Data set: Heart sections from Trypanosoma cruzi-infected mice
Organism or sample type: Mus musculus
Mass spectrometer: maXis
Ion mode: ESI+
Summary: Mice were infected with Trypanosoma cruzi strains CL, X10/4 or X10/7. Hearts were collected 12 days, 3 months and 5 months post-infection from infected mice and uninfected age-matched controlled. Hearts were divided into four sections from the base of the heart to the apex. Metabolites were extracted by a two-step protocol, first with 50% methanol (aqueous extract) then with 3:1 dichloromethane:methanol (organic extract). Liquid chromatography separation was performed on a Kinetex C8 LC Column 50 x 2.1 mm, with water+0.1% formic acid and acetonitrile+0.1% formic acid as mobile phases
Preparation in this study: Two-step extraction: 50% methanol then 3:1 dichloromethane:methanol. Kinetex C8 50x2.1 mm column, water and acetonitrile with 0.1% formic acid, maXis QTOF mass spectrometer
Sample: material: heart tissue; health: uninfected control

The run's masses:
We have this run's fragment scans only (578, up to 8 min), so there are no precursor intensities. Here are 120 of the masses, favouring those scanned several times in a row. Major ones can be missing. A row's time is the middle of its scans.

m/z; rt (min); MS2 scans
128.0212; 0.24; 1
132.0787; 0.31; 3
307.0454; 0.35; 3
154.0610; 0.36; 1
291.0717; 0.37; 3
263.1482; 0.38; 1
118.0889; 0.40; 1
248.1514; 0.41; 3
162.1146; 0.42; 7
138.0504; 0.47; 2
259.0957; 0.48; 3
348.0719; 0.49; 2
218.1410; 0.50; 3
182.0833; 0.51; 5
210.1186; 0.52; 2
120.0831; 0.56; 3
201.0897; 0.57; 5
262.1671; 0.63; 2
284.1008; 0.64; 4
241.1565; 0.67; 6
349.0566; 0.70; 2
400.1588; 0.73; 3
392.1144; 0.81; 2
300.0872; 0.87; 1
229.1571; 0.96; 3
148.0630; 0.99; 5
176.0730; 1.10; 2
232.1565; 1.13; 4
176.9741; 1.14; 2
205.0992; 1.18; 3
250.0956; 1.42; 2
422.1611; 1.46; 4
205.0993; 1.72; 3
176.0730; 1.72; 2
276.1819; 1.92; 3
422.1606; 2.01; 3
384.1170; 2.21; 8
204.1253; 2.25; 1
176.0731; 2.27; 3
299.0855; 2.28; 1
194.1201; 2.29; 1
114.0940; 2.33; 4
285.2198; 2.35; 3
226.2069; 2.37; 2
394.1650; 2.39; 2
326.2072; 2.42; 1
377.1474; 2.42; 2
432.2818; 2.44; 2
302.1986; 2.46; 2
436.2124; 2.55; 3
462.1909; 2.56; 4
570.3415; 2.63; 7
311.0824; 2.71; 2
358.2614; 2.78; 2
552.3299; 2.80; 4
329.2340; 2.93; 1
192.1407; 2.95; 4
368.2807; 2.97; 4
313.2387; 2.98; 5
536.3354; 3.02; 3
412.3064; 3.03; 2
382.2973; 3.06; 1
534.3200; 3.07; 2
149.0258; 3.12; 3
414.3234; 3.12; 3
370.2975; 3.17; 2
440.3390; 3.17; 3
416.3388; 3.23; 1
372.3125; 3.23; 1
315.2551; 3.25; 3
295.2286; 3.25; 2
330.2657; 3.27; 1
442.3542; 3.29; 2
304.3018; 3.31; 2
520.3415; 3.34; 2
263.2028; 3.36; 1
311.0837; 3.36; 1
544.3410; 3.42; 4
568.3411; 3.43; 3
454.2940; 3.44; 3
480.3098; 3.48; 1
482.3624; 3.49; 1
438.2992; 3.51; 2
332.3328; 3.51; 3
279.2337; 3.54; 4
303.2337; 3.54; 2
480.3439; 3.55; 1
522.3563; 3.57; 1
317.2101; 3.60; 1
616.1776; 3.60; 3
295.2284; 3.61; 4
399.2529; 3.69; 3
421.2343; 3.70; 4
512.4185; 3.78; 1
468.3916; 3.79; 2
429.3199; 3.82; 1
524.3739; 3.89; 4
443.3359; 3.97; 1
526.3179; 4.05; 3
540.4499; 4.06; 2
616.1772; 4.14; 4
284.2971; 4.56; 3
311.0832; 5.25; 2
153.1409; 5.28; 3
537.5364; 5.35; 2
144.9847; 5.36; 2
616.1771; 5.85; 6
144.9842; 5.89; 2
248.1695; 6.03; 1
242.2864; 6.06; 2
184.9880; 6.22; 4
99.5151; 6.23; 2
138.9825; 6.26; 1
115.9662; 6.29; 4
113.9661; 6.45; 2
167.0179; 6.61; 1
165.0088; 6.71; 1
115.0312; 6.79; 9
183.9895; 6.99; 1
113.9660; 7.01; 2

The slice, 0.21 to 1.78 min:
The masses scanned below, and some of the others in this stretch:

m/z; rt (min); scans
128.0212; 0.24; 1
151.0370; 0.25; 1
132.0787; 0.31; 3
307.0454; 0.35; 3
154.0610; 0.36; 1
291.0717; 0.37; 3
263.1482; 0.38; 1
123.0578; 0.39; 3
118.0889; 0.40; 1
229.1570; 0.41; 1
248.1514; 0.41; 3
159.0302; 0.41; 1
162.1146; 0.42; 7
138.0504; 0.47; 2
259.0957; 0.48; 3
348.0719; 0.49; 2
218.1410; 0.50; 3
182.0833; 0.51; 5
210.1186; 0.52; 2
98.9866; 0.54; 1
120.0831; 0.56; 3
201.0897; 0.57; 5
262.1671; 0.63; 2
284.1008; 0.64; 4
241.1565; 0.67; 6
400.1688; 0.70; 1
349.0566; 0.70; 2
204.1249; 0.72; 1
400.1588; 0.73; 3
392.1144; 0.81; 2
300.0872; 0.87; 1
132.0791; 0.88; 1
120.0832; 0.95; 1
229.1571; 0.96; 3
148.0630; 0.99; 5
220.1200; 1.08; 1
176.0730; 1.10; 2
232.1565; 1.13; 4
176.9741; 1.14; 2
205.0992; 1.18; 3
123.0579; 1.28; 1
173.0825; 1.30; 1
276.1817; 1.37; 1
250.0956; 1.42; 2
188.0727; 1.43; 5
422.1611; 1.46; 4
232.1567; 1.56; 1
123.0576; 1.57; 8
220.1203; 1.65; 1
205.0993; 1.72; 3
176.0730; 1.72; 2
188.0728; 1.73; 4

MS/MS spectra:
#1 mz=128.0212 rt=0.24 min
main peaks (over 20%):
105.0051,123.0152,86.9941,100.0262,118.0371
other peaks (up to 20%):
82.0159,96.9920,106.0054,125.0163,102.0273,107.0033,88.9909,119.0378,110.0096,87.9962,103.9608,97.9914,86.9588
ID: Losses from the precursor: CO to 100.0262, CH2O2 to 82.0159.

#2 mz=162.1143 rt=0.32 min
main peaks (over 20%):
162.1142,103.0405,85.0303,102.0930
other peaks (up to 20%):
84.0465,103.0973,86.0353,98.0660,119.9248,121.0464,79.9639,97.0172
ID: Ion formula probably C7H16NO3+. This scan alone may not settle the call. Confidence 0.88.

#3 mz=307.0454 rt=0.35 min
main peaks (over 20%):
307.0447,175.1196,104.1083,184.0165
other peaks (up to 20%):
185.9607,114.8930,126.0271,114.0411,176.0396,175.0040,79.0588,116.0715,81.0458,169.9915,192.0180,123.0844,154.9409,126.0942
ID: Losses from the precursor: C5H8O4 to 175.0040. By mass alone: 116.0715 C5H10NO2+, 104.1083 C5H14NO+, 81.0458 C4H5N2+. Commonly read as 104.1083 (choline), though other structures fit.

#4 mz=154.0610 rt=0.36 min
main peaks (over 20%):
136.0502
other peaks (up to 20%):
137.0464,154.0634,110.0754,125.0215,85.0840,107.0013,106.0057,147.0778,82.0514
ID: C6H8N3O2+; most likely C6H7N3O2 as [M+H]+. No structure assigned. This scan alone may not settle the call. Confidence 0.87.

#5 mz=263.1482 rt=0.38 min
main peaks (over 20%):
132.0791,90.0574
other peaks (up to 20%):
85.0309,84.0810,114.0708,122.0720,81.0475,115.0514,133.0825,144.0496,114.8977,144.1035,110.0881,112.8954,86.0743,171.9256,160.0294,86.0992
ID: Ion formula probably C8H19N6O4+. Another ion of the same compound would help confirm this. Much of the strong signal is not assigned to this ion.

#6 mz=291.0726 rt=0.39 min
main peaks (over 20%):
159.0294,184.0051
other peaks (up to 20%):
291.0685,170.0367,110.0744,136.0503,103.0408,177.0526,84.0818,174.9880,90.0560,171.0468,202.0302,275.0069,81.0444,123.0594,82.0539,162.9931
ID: [M+Na]+ of C10H12N4O5; best candidate, uncertain: Inosine, O=c1nc[nH]c2c1ncn2C1OC(CO)C(O)C1O. This scan alone may not settle the call. Confidence 0.67.
Ranked candidates for C10H12N4O5 [M+Na]+: 67% Inosine, O=c1nc[nH]c2c1ncn2C1OC(CO)C(O)C1O; 3% Allopurinol riboside, OCC1OC(n2ncc3c(O)ncnc32)C(O)C1O; 30% none of these

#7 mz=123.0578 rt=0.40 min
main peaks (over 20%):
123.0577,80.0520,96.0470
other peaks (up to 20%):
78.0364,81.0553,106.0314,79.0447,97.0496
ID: Losses from the precursor: HCN to 96.0470, HNCO to 80.0520, CH3NO to 78.0364.

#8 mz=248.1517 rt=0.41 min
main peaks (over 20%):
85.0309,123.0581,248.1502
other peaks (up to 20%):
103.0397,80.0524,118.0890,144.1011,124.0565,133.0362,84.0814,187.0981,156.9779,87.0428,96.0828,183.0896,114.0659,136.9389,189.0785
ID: Ion formula probably C11H22NO5+. This scan alone may not settle the call. Much of the strong signal is not assigned to this ion.

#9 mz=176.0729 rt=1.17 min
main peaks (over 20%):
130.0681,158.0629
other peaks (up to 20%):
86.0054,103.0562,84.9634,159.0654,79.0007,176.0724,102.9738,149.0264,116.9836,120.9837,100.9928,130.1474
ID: Ranked ion formulas (unconfirmed): C7H14NO2S+, score 0.76. If right, neutral C7H13NO2S, [M+H]+. Under C7H14NO2S+: assigned ions: 158.0629 C7H12NOS+, 130.0681 C6H12NS+, 103.0562 C5H11S+, 86.0054 C3H4NS+. Losses from the precursor: H2O to 158.0629, CH2O2 to 130.0681.

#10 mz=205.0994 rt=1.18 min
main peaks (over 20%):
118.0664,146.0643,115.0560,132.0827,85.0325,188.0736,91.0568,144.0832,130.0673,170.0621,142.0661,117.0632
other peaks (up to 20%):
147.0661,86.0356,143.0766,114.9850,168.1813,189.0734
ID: Composition C11H13N2O2+; not identified further. This scan alone may not settle the call. Much of the strong signal is not assigned to this ion.

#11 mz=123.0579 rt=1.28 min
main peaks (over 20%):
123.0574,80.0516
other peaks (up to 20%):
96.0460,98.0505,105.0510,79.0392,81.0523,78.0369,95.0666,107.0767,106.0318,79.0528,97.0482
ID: Losses from the precursor: HCN to 96.0460, HNCO to 80.0516. By mass alone: 96.0460 C5H6NO+.

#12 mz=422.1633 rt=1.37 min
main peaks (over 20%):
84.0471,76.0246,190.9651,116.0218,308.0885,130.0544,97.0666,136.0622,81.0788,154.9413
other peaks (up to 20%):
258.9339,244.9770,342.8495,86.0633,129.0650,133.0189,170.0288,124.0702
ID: Ion formula probably C16H28N3O8S+. This scan alone may not settle the call. Confidence 0.72.

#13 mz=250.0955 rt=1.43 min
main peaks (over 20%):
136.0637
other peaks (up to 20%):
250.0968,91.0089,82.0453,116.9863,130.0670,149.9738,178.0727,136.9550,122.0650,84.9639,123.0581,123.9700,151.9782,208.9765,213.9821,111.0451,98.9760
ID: C10H12N5O3+; most likely C10H11N5O3 as [M+H]+. No structure assigned. This scan alone may not settle the call. Confidence 0.76.

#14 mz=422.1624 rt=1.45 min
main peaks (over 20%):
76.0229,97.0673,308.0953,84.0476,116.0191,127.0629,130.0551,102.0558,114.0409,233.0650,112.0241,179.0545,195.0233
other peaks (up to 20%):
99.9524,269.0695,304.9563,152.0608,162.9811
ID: C16H28N3O8S+; most likely C16H27N3O8S as [M+H]+. No structure assigned. This scan alone may not settle the call. Confidence 0.70.

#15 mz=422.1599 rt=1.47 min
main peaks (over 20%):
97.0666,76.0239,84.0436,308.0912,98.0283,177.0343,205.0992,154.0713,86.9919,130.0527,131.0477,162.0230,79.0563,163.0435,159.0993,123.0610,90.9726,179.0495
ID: C16H28N3O8S+; most likely C16H27N3O8S as [M+H]+. No structure assigned. This scan alone may not settle the call. Confidence 0.71.

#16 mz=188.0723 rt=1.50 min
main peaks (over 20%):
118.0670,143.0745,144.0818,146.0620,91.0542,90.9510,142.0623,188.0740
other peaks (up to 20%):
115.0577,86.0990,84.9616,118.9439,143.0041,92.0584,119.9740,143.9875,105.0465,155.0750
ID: Fragments: 144.0818 C10H10N+, 91.0542 C7H7+. Composition C11H10NO2+; not identified further. Much of the strong signal is not assigned to this ion.

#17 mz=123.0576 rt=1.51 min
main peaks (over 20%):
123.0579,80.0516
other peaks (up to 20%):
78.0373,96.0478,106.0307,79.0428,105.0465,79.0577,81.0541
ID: Ion formula probably C4H12O2P+. Possibly formed in the source.

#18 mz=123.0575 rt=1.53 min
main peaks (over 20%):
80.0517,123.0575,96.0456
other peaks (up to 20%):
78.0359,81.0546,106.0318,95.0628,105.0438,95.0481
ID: Losses from the precursor: HCN to 96.0456, HNCO to 80.0517, CH3NO to 78.0359. By mass alone: 96.0456 C5H6NO+.

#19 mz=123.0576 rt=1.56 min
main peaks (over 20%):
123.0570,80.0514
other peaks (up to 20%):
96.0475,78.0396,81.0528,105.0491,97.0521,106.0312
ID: Losses from the precursor: HCN to 96.0475, HNCO to 80.0514.

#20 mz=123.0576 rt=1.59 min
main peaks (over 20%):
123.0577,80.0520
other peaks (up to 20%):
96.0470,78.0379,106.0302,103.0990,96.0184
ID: Losses from the precursor: HCN to 96.0470, HNCO to 80.0520.

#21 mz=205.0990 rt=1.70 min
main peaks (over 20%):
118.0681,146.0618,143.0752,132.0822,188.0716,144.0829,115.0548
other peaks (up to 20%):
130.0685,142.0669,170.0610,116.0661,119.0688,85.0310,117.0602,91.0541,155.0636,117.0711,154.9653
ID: Composition C11H13N2O2+; not identified further. This scan alone may not settle the call. Much of the strong signal is not assigned to this ion.

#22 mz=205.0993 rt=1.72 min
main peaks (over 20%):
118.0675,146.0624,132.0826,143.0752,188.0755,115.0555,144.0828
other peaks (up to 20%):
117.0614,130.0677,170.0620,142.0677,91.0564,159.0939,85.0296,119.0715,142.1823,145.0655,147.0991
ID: Ion formula probably C11H13N2O2+. This scan alone may not settle the call. Much of the strong signal is not assigned to this ion.

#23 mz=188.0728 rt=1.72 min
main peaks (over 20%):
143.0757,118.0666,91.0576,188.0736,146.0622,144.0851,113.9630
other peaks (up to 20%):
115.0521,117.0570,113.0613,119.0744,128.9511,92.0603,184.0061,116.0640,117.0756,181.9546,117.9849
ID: Composition C11H10NO2+; not identified further. This scan alone may not settle the call. Much of the strong signal is not assigned to this ion.

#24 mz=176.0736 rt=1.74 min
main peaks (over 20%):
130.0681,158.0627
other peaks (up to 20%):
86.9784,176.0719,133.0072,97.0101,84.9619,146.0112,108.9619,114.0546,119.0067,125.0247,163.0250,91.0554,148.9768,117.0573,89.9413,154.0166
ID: Fragment formulas: 158.0627 C7H12NOS+, 130.0681 C6H12NS+. Ion formula probably C7H14NO2S+. Confidence 0.66.

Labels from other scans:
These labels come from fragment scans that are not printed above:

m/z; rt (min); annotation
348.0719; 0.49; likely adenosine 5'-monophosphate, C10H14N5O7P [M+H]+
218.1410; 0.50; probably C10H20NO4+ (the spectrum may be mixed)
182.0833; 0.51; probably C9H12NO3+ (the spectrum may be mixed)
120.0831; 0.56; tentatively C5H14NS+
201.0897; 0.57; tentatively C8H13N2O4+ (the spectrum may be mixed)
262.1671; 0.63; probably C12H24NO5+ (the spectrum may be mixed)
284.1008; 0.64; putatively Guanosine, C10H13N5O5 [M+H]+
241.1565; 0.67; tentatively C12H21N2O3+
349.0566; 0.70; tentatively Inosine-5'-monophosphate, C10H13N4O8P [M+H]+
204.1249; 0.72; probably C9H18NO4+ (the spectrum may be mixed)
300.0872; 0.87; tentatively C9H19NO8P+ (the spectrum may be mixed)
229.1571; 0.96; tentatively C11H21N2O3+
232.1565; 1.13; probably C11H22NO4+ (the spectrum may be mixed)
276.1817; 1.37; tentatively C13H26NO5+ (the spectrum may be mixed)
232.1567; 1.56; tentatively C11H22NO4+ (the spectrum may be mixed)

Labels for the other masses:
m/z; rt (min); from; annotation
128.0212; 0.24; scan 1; unknown
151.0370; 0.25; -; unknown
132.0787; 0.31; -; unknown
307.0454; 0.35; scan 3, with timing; probably [M+K]+ of the molecule that gives 291.0717 (tentatively Inosine)
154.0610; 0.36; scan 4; probably C6H7N3O2 [M+H]+
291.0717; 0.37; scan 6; tentatively Inosine, C10H12N4O5 [M+Na]+
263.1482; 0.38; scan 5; tentatively C8H19N6O4+ (the spectrum may be mixed)
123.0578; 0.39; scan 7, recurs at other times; unknown (perhaps background, or a peak's tail)
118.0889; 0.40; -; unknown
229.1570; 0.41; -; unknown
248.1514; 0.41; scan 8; tentatively C11H22NO5+ (the spectrum may be mixed)
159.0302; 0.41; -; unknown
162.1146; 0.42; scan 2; tentatively C7H16NO3+
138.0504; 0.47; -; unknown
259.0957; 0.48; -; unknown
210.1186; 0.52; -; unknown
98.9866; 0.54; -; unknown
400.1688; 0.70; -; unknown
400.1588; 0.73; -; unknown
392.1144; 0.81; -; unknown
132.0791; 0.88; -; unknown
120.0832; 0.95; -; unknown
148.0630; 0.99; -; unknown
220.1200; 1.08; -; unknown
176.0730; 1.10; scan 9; unknown
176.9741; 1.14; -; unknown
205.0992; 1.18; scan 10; probably C11H13N2O2+ (the spectrum may be mixed)
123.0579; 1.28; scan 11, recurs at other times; unknown (perhaps background, or a peak's tail)
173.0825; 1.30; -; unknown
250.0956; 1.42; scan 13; probably C10H11N5O3 [M+H]+
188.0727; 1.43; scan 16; probably C11H10NO2+ (the spectrum may be mixed)
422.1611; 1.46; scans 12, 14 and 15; probably C16H27N3O8S [M+H]+
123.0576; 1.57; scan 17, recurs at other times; tentatively C4H12O2P+ (perhaps background, or a peak's tail)
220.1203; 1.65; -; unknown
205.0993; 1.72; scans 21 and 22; probably C11H13N2O2+ (the spectrum may be mixed)
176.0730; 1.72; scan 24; tentatively C7H14NO2S+
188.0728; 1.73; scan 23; probably C11H10NO2+ (the spectrum may be mixed)

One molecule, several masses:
- At 0.37 min, 2 masses probably come from one molecule, tentatively Inosine (C10H12N4O5): 291.0717 [M+Na]+ and 307.0454 [M+K]+.